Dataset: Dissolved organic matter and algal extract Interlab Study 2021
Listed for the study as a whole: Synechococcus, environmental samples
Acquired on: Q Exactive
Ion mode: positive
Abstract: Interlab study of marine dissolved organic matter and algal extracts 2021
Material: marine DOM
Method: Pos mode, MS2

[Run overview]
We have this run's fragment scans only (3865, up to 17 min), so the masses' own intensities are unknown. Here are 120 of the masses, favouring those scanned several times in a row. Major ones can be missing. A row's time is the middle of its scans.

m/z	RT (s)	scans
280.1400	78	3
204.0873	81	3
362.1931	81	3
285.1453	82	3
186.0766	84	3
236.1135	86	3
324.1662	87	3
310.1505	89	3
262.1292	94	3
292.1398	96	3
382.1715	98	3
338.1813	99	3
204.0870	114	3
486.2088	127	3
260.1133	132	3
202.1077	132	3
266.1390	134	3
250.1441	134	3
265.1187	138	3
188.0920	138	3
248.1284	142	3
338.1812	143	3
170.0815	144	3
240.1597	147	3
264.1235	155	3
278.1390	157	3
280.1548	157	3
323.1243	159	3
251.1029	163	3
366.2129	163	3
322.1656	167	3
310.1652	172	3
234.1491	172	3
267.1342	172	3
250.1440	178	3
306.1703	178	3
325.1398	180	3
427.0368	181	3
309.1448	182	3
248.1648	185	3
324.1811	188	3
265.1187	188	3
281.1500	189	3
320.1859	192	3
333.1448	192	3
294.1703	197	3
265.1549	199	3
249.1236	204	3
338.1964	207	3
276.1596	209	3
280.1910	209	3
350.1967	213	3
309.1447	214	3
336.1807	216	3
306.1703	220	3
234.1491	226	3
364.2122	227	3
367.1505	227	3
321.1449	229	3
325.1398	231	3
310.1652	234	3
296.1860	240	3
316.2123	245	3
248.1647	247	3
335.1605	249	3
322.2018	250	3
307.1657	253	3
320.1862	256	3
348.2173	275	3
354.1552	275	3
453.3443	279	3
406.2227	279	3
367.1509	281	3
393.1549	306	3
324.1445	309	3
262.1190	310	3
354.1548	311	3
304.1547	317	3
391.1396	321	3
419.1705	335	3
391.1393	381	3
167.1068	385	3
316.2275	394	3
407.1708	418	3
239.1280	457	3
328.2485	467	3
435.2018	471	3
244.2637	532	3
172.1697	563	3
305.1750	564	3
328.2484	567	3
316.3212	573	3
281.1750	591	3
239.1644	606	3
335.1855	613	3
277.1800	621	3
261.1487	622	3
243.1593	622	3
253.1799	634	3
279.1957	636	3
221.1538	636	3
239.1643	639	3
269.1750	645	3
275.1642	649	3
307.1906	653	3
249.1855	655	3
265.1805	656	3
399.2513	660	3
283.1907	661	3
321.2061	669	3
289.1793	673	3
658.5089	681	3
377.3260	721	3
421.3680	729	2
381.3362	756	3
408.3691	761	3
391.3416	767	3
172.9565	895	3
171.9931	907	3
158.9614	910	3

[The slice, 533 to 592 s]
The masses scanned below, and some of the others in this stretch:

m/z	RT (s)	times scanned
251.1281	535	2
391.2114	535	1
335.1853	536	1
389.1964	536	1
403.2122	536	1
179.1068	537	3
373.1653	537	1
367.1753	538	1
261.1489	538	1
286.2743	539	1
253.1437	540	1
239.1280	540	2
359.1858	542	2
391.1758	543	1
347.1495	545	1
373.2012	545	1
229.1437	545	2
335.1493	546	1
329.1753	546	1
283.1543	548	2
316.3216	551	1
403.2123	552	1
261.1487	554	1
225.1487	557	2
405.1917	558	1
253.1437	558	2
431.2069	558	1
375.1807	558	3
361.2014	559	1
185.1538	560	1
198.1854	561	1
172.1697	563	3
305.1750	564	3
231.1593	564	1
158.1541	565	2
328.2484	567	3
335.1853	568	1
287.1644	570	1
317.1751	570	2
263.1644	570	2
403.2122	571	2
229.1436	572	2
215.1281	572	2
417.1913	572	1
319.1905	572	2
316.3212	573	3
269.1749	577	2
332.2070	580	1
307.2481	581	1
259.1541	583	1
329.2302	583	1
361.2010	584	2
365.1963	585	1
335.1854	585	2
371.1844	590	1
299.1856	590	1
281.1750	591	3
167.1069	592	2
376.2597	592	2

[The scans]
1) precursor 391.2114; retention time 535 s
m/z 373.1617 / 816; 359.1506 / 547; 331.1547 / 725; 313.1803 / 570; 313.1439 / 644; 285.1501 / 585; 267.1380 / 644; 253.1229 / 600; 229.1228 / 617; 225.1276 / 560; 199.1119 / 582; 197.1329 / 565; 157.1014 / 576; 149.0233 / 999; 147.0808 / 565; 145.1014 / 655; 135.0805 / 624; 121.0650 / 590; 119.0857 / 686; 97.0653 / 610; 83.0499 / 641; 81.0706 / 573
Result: Ion C22H31O6+, likely [M+H]+ of C22H30O6; structure open. Confidence 0.83.
Peak formulas, by exact mass:
  331.1547 = C19H23O5+ loss of C3H8O
  313.1803 = C20H25O3+ loss of C2H6O3
  313.1439 = C19H21O4+
  285.1501 = C18H21O3+
  229.1228 = C15H17O2+
  225.1276 = C16H17O+
  199.1119 = C14H15O+
  197.1329 = C15H17+
  157.1014 = C12H13+
  149.0233 = C8H5O3+
  147.0808 = C10H11O+
  145.1014 = C11H13+
  135.0805 = C9H11O+
  121.0650 = C8H9O+
  119.0857 = C9H11+
  97.0653 = C6H9O+
  83.0499 = C5H7O+
  81.0706 = C6H9+

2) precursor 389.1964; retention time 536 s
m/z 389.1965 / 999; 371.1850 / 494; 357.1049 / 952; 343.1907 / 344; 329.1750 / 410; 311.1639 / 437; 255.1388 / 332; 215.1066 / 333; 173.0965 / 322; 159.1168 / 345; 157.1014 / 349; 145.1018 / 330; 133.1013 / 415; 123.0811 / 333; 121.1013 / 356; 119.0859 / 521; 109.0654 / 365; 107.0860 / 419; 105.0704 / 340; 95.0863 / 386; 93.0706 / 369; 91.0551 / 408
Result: The ion is C22H29O6+. Confidence 1.00.
Possible structures for C22H28O6 [M+H]+ (probability):
  Quassin, COC1=CC(C)C2CC3OC(=O)CC4C(C)=C(OC)C(=O)C(C2(C)C1=O)C34C: 0.45
  CC(C)C1(C)CC2OC23C2(C)CCC4=C(COC4=O)C2CC2OC23C1(O)C=O: 0.06
  COC1(C)C2(C(C)C)OC2C2OC23C2(C)CCC4=C(COC4=O)C2CC2OC213: 0.03
  other: 0.46
Peak formulas, by exact mass:
  389.1965 = C22H29O6+ (precursor)
  371.1850 = C22H27O5+ loss of H2O
  343.1907 = C21H27O4+ loss of CH2O2
  329.1750 = C20H25O4+ loss of C2H4O2
  311.1639 = C20H23O3+ loss of C2H6O3
  255.1388 = C17H19O2+
  215.1066 = C14H15O2+
  173.0965 = C12H13O+
  159.1168 = C12H15+
  157.1014 = C12H13+
  145.1018 = C11H13+
  119.0859 = C9H11+
  109.0654 = C7H9O+
  107.0860 = C8H11+
  105.0704 = C8H9+
  95.0863 = C7H11+
  93.0706 = C7H9+
  91.0551 = C7H7+

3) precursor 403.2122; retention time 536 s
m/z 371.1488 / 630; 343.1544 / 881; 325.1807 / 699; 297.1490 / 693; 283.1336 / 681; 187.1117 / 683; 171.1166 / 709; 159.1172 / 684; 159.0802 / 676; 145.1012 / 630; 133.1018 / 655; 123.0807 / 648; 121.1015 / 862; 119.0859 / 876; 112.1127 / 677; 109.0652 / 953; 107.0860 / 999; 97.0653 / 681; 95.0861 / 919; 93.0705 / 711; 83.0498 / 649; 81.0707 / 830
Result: Ion C23H31O6+, likely [M+H]+ of C23H30O6; structure open. Confidence 0.80.
Peak formulas, by exact mass:
  343.1544 = C20H23O5+ loss of C3H8O
  325.1807 = C21H25O3+ loss of C2H6O3
  297.1490 = C19H21O3+
  283.1336 = C18H19O3+
  187.1117 = C13H15O+
  171.1166 = C13H15+
  159.1172 = C12H15+
  159.0802 = C11H11O+
  145.1012 = C11H13+
  119.0859 = C9H11+
  109.0652 = C7H9O+
  107.0860 = C8H11+
  97.0653 = C6H9O+
  95.0861 = C7H11+
  93.0705 = C7H9+
  83.0498 = C5H7O+
  81.0707 = C6H9+

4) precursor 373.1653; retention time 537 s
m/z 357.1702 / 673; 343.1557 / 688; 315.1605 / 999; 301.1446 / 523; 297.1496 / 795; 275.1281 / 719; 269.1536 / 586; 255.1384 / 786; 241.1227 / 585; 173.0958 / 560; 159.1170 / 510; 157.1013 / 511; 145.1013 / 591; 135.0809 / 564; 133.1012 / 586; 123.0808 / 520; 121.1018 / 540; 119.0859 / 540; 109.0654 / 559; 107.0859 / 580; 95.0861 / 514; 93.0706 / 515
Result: Best ion formula, uncertain: C21H25O6+. Confidence 0.59.
Peak formulas, by exact mass:
  343.1557 = C20H23O5+ loss of CH2O
  315.1605 = C19H23O4+ loss of C2H2O2
  301.1446 = C18H21O4+ loss of C3H4O2
  297.1496 = C19H21O3+ loss of C2H4O3
  275.1281 = C16H19O4+ loss of C5H6O2
  269.1536 = C18H21O2+
  255.1384 = C17H19O2+
  241.1227 = C16H17O2+
  173.0958 = C12H13O+
  159.1170 = C12H15+
  157.1013 = C12H13+
  145.1013 = C11H13+
  135.0809 = C9H11O+
  119.0859 = C9H11+
  109.0654 = C7H9O+
  107.0859 = C8H11+
  95.0861 = C7H11+
  93.0706 = C7H9+

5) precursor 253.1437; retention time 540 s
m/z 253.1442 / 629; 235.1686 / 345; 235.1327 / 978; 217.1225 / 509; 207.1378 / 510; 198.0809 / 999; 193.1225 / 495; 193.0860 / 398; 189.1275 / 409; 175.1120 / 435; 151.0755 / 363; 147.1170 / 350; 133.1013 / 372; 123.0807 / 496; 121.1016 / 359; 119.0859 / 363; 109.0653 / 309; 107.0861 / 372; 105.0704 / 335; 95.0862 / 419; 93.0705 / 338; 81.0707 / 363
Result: The ion is C14H21O4+. Confidence 1.00.
Peak formulas, by exact mass:
  253.1442 = C14H21O4+ (precursor)
  235.1327 = C14H19O3+ loss of H2O
  217.1225 = C14H17O2+ loss of 2 H2O
  207.1378 = C13H19O2+ loss of CH2O2
  193.1225 = C12H17O2+ loss of C2H4O2
  193.0860 = C11H13O3+ loss of C3H8O
  189.1275 = C13H17O+ loss of CH2O2 + H2O
  175.1120 = C12H15O+ loss of C2H6O3
  151.0755 = C9H11O2+
  147.1170 = C11H15+
  119.0859 = C9H11+
  109.0653 = C7H9O+
  107.0861 = C8H11+
  105.0704 = C8H9+
  95.0862 = C7H11+
  93.0705 = C7H9+
  81.0707 = C6H9+

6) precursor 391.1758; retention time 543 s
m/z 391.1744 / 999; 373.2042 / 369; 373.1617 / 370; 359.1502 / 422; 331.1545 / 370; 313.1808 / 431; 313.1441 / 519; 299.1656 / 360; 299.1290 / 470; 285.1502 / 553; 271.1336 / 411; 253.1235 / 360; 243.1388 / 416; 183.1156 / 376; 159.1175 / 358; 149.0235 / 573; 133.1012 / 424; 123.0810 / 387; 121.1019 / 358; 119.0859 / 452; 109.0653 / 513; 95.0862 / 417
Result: Best ion formula, uncertain: C21H27O7+. Confidence 0.87.
Peak formulas, by exact mass:
  391.1744 = C21H27O7+ (precursor)
  359.1502 = C20H23O6+ loss of CH4O
  331.1545 = C19H23O5+ loss of C2H4O2
  313.1808 = C20H25O3+ loss of CH2O4
  313.1441 = C19H21O4+ loss of C2H6O3
  299.1656 = C19H23O3+ loss of C2H4O4
  299.1290 = C18H19O4+ loss of C3H8O3
  285.1502 = C18H21O3+
  271.1336 = C17H19O3+
  253.1235 = C17H17O2+
  243.1388 = C16H19O2+
  159.1175 = C12H15+
  149.0235 = C8H5O3+
  119.0859 = C9H11+
  109.0653 = C7H9O+
  95.0862 = C7H11+

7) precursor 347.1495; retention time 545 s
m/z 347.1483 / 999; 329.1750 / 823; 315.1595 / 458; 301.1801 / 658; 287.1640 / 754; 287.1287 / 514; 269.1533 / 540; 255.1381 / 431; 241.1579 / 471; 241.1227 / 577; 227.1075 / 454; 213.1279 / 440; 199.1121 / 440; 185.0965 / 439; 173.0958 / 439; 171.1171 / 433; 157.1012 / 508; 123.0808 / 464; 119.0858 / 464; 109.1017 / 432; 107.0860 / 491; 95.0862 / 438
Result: The ion is C19H23O6+. Confidence 0.99.
Peak formulas, by exact mass:
  347.1483 = C19H23O6+ (precursor)
  287.1287 = C17H19O4+ loss of C2H4O2
  269.1533 = C18H21O2+ loss of CH2O4
  255.1381 = C17H19O2+ loss of C2H4O4
  241.1227 = C16H17O2+
  227.1075 = C15H15O2+
  213.1279 = C15H17O+
  199.1121 = C14H15O+
  185.0965 = C13H13O+
  173.0958 = C12H13O+
  171.1171 = C13H15+
  157.1012 = C12H13+
  119.0858 = C9H11+
  109.1017 = C8H13+
  107.0860 = C8H11+
  95.0862 = C7H11+

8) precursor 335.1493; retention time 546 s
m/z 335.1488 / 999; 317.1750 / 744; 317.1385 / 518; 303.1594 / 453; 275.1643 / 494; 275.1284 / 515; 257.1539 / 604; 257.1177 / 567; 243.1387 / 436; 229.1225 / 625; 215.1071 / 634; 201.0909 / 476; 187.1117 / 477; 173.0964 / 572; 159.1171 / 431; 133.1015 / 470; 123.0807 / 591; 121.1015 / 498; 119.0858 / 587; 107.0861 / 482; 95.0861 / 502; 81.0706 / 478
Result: The ion is C18H23O6+. Confidence 0.98.
Peak formulas, by exact mass:
  335.1488 = C18H23O6+ (precursor)
  317.1385 = C18H21O5+ loss of H2O
  275.1284 = C16H19O4+ loss of C2H4O2
  257.1539 = C17H21O2+ loss of CH2O4
  257.1177 = C16H17O3+ loss of C2H6O3
  243.1387 = C16H19O2+ loss of C2H4O4
  229.1225 = C15H17O2+
  215.1071 = C14H15O2+
  201.0909 = C13H13O2+
  187.1117 = C13H15O+
  173.0964 = C12H13O+
  159.1171 = C12H15+
  119.0858 = C9H11+
  107.0861 = C8H11+
  95.0861 = C7H11+
  81.0706 = C6H9+

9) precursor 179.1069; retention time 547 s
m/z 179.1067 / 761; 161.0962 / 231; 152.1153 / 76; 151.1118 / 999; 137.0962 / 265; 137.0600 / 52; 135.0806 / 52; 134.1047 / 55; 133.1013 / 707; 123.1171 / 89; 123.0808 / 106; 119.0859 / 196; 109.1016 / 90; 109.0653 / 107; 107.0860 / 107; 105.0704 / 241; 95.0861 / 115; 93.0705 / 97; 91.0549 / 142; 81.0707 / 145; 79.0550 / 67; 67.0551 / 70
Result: The ion is C11H15O2+. Confidence 1.00.
Peak formulas, by exact mass:
  179.1067 = C11H15O2+ (precursor)
  161.0962 = C11H13O+ loss of H2O
  151.1118 = C10H15O+ loss of CO
  137.0962 = C9H13O+ loss of C2H2O
  137.0600 = C8H9O2+ loss of C3H6
  135.0806 = C9H11O+ loss of C2H4O
  123.1171 = C9H15+ loss of C2O2
  119.0859 = C9H11+ loss of C2H4O2
  109.1016 = C8H13+ loss of C3H2O2
  109.0653 = C7H9O+ loss of C4H6O
  107.0860 = C8H11+ loss of C3H4O2
  105.0704 = C8H9+ loss of C3H6O2
  95.0861 = C7H11+ loss of C4H4O2
  93.0705 = C7H9+ loss of C4H6O2
  91.0549 = C7H7+ loss of C4H8O2
  81.0707 = C6H9+ loss of C5H6O2
  79.0550 = C6H7+
  67.0551 = C5H7+

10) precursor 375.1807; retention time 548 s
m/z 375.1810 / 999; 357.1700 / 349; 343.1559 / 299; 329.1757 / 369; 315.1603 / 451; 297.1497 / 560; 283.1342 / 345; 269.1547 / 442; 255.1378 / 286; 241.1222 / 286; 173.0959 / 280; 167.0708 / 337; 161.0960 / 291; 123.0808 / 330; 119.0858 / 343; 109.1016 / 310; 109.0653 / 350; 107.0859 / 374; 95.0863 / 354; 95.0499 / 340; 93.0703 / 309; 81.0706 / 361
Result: The ion is C21H27O6+. Confidence 1.00.
Peak formulas, by exact mass:
  375.1810 = C21H27O6+ (precursor)
  357.1700 = C21H25O5+ loss of H2O
  343.1559 = C20H23O5+ loss of CH4O
  329.1757 = C20H25O4+ loss of CH2O2
  315.1603 = C19H23O4+ loss of C2H4O2
  297.1497 = C19H21O3+ loss of C2H6O3
  283.1342 = C18H19O3+ loss of C3H8O3
  269.1547 = C18H21O2+
  255.1378 = C17H19O2+
  241.1222 = C16H17O2+
  173.0959 = C12H13O+
  167.0708 = C9H11O3+
  161.0960 = C11H13O+
  119.0858 = C9H11+
  109.1016 = C8H13+
  109.0653 = C7H9O+
  107.0859 = C8H11+
  95.0863 = C7H11+
  95.0499 = C6H7O+
  93.0703 = C7H9+
  81.0706 = C6H9+

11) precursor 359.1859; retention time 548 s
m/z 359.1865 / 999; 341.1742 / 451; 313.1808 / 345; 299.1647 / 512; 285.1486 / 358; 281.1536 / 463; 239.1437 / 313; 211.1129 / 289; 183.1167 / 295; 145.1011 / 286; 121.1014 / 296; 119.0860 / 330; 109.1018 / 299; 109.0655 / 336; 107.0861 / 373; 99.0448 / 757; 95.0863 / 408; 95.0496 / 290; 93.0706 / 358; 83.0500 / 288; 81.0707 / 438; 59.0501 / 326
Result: The ion is C21H27O5+. Confidence 1.00.
Peak formulas, by exact mass:
  359.1865 = C21H27O5+ (precursor)
  341.1742 = C21H25O4+ loss of H2O
  313.1808 = C20H25O3+ loss of CH2O2
  299.1647 = C19H23O3+ loss of C2H4O2
  285.1486 = C18H21O3+ loss of C3H6O2
  281.1536 = C19H21O2+ loss of C2H6O3
  239.1437 = C17H19O+
  211.1129 = C15H15O+
  183.1167 = C14H15+
  145.1011 = C11H13+
  119.0860 = C9H11+
  109.1018 = C8H13+
  109.0655 = C7H9O+
  107.0861 = C8H11+
  99.0448 = C5H7O2+
  95.0863 = C7H11+
  95.0496 = C6H7O+
  93.0706 = C7H9+
  83.0500 = C5H7O+
  81.0707 = C6H9+
  59.0501 = C3H7O+

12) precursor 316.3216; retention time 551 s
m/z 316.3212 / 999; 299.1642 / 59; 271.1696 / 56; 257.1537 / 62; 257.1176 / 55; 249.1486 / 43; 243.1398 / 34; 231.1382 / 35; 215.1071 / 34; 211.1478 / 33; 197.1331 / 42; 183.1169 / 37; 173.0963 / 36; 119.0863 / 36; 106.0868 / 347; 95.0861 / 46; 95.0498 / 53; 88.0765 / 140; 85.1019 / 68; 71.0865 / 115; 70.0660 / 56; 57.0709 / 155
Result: Best ion formula, uncertain: C19H42NO2+. Confidence 0.85.
Peak formulas, by exact mass:
  316.3212 = C19H42NO2+ (precursor)
  95.0861 = C7H11+
  85.1019 = C6H13+
  71.0865 = C5H11+
  57.0709 = C4H9+

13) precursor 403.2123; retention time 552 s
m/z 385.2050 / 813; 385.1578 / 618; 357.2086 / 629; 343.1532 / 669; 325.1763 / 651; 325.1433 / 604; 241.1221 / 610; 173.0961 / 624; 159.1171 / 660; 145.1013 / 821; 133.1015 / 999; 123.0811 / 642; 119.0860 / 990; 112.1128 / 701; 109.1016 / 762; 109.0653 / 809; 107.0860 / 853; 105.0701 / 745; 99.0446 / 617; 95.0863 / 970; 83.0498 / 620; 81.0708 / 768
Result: Best ion formula, uncertain: C23H31O6+. Confidence 0.83.
Peak formulas, by exact mass:
  357.2086 = C22H29O4+ loss of CH2O2
  325.1433 = C20H21O4+
  241.1221 = C16H17O2+
  173.0961 = C12H13O+
  159.1171 = C12H15+
  145.1013 = C11H13+
  119.0860 = C9H11+
  109.1016 = C8H13+
  109.0653 = C7H9O+
  107.0860 = C8H11+
  105.0701 = C8H9+
  99.0446 = C5H7O2+
  95.0863 = C7H11+
  83.0498 = C5H7O+
  81.0708 = C6H9+

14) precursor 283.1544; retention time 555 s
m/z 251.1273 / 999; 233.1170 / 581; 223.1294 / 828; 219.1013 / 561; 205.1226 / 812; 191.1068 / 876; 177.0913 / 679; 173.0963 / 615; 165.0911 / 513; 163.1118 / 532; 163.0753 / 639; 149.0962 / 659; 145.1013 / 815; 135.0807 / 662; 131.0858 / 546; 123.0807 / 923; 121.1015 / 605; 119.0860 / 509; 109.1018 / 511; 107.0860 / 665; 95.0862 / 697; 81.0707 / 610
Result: Ion C15H23O5+, likely [M+H]+ of C15H22O5; structure open. Confidence 0.84.
Peak formulas, by exact mass:
  251.1273 = C14H19O4+ loss of CH4O
  233.1170 = C14H17O3+
  219.1013 = C13H15O3+
  205.1226 = C13H17O2+ loss of C2H6O3
  191.1068 = C12H15O2+ loss of C3H8O3
  177.0913 = C11H13O2+
  173.0963 = C12H13O+
  165.0911 = C10H13O2+
  163.1118 = C11H15O+
  163.0753 = C10H11O2+
  149.0962 = C10H13O+
  145.1013 = C11H13+
  135.0807 = C9H11O+
  131.0858 = C10H11+
  119.0860 = C9H11+
  109.1018 = C8H13+
  107.0860 = C8H11+
  95.0862 = C7H11+
  81.0707 = C6H9+

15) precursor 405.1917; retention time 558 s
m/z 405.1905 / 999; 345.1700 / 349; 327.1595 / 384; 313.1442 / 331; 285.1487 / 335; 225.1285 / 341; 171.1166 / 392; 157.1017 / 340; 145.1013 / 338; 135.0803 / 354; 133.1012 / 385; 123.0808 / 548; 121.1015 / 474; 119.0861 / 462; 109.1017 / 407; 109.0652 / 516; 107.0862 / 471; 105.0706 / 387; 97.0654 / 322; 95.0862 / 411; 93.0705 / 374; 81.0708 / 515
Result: Ion C22H29O7+, likely [M+H]+ of C22H28O7; structure open. Confidence 0.81.
Peak formulas, by exact mass:
  405.1905 = C22H29O7+ (precursor)
  345.1700 = C20H25O5+ loss of C2H4O2
  327.1595 = C20H23O4+ loss of C2H6O3
  313.1442 = C19H21O4+ loss of C3H8O3
  285.1487 = C18H21O3+
  225.1285 = C16H17O+
  171.1166 = C13H15+
  157.1017 = C12H13+
  145.1013 = C11H13+
  135.0803 = C9H11O+
  119.0861 = C9H11+
  109.1017 = C8H13+
  109.0652 = C7H9O+
  107.0862 = C8H11+
  105.0706 = C8H9+
  97.0654 = C6H9O+
  95.0862 = C7H11+
  93.0705 = C7H9+
  81.0708 = C6H9+

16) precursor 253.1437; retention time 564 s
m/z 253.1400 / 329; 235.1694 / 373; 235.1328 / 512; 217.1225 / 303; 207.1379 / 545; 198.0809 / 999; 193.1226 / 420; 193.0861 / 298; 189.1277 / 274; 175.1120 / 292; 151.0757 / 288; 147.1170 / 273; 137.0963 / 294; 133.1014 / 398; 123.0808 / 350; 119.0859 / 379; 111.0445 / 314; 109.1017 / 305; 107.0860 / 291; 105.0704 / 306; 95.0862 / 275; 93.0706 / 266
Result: Ion C14H21O4+, likely [M+H]+ of C14H20O4; structure open. Confidence 0.70.
Peak formulas, by exact mass:
  235.1328 = C14H19O3+ loss of H2O
  217.1225 = C14H17O2+ loss of 2 H2O
  207.1379 = C13H19O2+ loss of CH2O2
  193.1226 = C12H17O2+ loss of C2H4O2
  193.0861 = C11H13O3+ loss of C3H8O
  189.1277 = C13H17O+ loss of CH2O2 + H2O
  175.1120 = C12H15O+ loss of C2H6O3
  151.0757 = C9H11O2+
  147.1170 = C11H15+
  137.0963 = C9H13O+
  119.0859 = C9H11+
  111.0445 = C6H7O2+
  109.1017 = C8H13+
  107.0860 = C8H11+
  105.0704 = C8H9+
  95.0862 = C7H11+
  93.0706 = C7H9+

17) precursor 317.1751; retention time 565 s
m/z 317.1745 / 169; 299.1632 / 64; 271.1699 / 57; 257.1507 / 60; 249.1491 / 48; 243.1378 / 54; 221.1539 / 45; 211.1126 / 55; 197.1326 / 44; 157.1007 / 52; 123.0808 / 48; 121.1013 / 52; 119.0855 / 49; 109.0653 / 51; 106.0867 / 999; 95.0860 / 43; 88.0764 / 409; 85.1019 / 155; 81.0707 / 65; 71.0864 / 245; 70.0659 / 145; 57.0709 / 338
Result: Fragments with one fitting formula: 106.0867 C4H12NO2+, 88.0764 C4H10NO+, 85.1019 C6H13+, 81.0707 C6H9+, 71.0864 C5H11+, 70.0659 C4H8N+, 57.0709 C4H9+.

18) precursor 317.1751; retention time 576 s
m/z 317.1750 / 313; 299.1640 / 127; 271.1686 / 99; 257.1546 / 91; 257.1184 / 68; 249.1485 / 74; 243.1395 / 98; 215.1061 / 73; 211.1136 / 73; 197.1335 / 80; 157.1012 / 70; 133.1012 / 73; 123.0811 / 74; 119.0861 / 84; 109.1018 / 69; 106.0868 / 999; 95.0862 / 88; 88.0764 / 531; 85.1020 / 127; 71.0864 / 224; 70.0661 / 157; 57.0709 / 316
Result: Neutral losses: H2O to 299.1640. Fragments with one fitting formula: 157.1012 C12H13+, 119.0861 C9H11+, 109.1018 C8H13+, 106.0868 C4H12NO2+, 95.0862 C7H11+, 88.0764 C4H10NO+, 85.1020 C6H13+, 71.0864 C5H11+, 70.0661 C4H8N+, 57.0709 C4H9+.

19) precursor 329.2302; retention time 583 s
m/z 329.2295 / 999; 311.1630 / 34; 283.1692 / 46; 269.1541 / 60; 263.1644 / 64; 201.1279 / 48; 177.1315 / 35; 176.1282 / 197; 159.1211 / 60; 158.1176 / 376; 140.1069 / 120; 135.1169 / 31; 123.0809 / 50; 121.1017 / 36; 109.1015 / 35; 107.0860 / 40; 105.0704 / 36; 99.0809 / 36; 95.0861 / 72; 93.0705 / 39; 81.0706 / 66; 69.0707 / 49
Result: The ion is C16H34NaO5+. Another ion of the same compound would help confirm this.

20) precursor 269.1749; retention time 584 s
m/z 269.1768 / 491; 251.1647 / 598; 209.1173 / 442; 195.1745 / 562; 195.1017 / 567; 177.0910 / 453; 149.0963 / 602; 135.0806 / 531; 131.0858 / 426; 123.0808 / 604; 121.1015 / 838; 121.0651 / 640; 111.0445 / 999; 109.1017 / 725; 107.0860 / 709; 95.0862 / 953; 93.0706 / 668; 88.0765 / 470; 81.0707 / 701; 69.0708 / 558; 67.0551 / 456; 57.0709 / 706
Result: The ion is C15H25O4+. This scan alone may not settle the call. Confidence 0.93.
Peak formulas, by exact mass:
  269.1768 = C15H25O4+ (precursor)
  251.1647 = C15H23O3+ loss of H2O
  209.1173 = C12H17O3+ loss of C3H8O
  195.1745 = C13H23O+ loss of C2H2O3
  195.1017 = C11H15O3+ loss of C4H10O
  149.0963 = C10H13O+
  135.0806 = C9H11O+
  131.0858 = C10H11+
  121.0651 = C8H9O+
  111.0445 = C6H7O2+
  109.1017 = C8H13+
  107.0860 = C8H11+
  95.0862 = C7H11+
  93.0706 = C7H9+
  81.0707 = C6H9+
  69.0708 = C5H9+
  67.0551 = C5H7+
  57.0709 = C4H9+

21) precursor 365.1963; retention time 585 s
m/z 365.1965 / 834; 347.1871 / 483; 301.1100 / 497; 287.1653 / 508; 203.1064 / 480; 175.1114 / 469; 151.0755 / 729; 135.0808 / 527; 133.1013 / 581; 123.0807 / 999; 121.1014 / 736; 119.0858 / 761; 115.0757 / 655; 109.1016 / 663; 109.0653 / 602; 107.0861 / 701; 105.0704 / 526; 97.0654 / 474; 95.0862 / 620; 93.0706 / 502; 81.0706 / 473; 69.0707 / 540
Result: Ion C20H29O6+, likely [M+H]+ of C20H28O6; structure open. Confidence 0.76.
Peak formulas, by exact mass:
  365.1965 = C20H29O6+ (precursor)
  347.1871 = C20H27O5+ loss of H2O
  287.1653 = C18H23O3+ loss of C2H6O3
  203.1064 = C13H15O2+
  175.1114 = C12H15O+
  151.0755 = C9H11O2+
  135.0808 = C9H11O+
  119.0858 = C9H11+
  115.0757 = C6H11O2+
  109.1016 = C8H13+
  109.0653 = C7H9O+
  107.0861 = C8H11+
  105.0704 = C8H9+
  97.0654 = C6H9O+
  95.0862 = C7H11+
  93.0706 = C7H9+
  81.0706 = C6H9+
  69.0707 = C5H9+

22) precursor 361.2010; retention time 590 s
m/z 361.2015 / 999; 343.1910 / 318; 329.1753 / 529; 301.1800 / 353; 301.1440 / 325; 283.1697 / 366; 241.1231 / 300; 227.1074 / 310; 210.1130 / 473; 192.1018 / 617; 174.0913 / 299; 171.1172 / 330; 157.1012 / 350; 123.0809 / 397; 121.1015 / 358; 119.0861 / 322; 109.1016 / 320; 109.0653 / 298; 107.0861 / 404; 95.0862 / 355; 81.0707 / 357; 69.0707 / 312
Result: The ion is C21H29O5+. Confidence 0.99.
Peak formulas, by exact mass:
  361.2015 = C21H29O5+ (precursor)
  343.1910 = C21H27O4+ loss of H2O
  329.1753 = C20H25O4+ loss of CH4O
  301.1800 = C19H25O3+ loss of C2H4O2
  301.1440 = C18H21O4+ loss of C3H8O
  283.1697 = C19H23O2+ loss of C2H6O3
  241.1231 = C16H17O2+
  227.1074 = C15H15O2+
  171.1172 = C13H15+
  157.1012 = C12H13+
  119.0861 = C9H11+
  109.1016 = C8H13+
  109.0653 = C7H9O+
  107.0861 = C8H11+
  95.0862 = C7H11+
  81.0707 = C6H9+
  69.0707 = C5H9+

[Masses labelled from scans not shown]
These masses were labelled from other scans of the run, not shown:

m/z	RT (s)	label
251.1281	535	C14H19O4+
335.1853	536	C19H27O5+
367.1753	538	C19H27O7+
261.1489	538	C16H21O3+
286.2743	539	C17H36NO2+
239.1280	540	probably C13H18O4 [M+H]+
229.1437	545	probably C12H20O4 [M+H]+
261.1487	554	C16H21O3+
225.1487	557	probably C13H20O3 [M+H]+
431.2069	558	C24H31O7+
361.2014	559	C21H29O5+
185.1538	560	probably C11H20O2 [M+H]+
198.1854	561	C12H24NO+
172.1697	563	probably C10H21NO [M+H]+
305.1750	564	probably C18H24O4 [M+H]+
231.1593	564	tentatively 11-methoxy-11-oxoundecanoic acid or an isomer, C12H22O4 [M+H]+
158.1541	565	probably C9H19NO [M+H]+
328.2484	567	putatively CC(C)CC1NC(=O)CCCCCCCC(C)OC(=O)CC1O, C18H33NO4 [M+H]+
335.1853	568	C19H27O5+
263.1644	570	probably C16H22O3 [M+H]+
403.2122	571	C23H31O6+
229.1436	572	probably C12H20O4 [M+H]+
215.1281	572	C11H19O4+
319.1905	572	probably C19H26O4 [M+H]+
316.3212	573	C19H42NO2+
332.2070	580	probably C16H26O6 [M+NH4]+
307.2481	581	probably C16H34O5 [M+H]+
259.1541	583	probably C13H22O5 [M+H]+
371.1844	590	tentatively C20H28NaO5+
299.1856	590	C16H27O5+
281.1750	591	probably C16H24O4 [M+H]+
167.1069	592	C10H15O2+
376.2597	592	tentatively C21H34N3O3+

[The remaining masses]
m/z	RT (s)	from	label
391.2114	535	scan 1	probably C22H30O6 [M+H]+
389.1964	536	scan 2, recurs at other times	C22H29O6+ (perhaps background, or a peak's tail)
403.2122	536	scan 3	probably C23H30O6 [M+H]+
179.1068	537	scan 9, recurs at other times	C11H15O2+ (perhaps background, or a peak's tail)
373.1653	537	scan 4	tentatively C21H25O6+
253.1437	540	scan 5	C14H21O4+
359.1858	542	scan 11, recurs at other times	C21H27O5+ (perhaps background, or a peak's tail)
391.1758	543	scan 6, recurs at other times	tentatively C21H27O7+ (perhaps background, or a peak's tail)
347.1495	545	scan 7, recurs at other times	C19H23O6+ (perhaps background, or a peak's tail)
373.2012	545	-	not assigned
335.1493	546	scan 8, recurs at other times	C18H23O6+ (perhaps background, or a peak's tail)
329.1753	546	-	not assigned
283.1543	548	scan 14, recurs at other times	probably C15H22O5 [M+H]+ (perhaps background, or a peak's tail)
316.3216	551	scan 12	tentatively C19H42NO2+
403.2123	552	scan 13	tentatively C23H31O6+
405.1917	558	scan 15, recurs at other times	probably C22H28O7 [M+H]+ (perhaps background, or a peak's tail)
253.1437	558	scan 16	probably C14H20O4 [M+H]+
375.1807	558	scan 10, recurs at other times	C21H27O6+ (perhaps background, or a peak's tail)
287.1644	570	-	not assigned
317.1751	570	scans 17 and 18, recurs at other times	not assigned (perhaps background, or a peak's tail)
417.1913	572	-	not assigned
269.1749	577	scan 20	probably C15H25O4+
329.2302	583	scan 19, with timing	probably [M+Na]+ of the molecule that gives 307.2481 (C16H34O5)
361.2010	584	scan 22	C21H29O5+
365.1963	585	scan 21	probably C20H28O6 [M+H]+
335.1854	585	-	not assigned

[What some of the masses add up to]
- At 581 s, 2 masses probably come from one molecule, C16H34O5: 307.2481 [M+H]+ and 329.2302 [M+Na]+.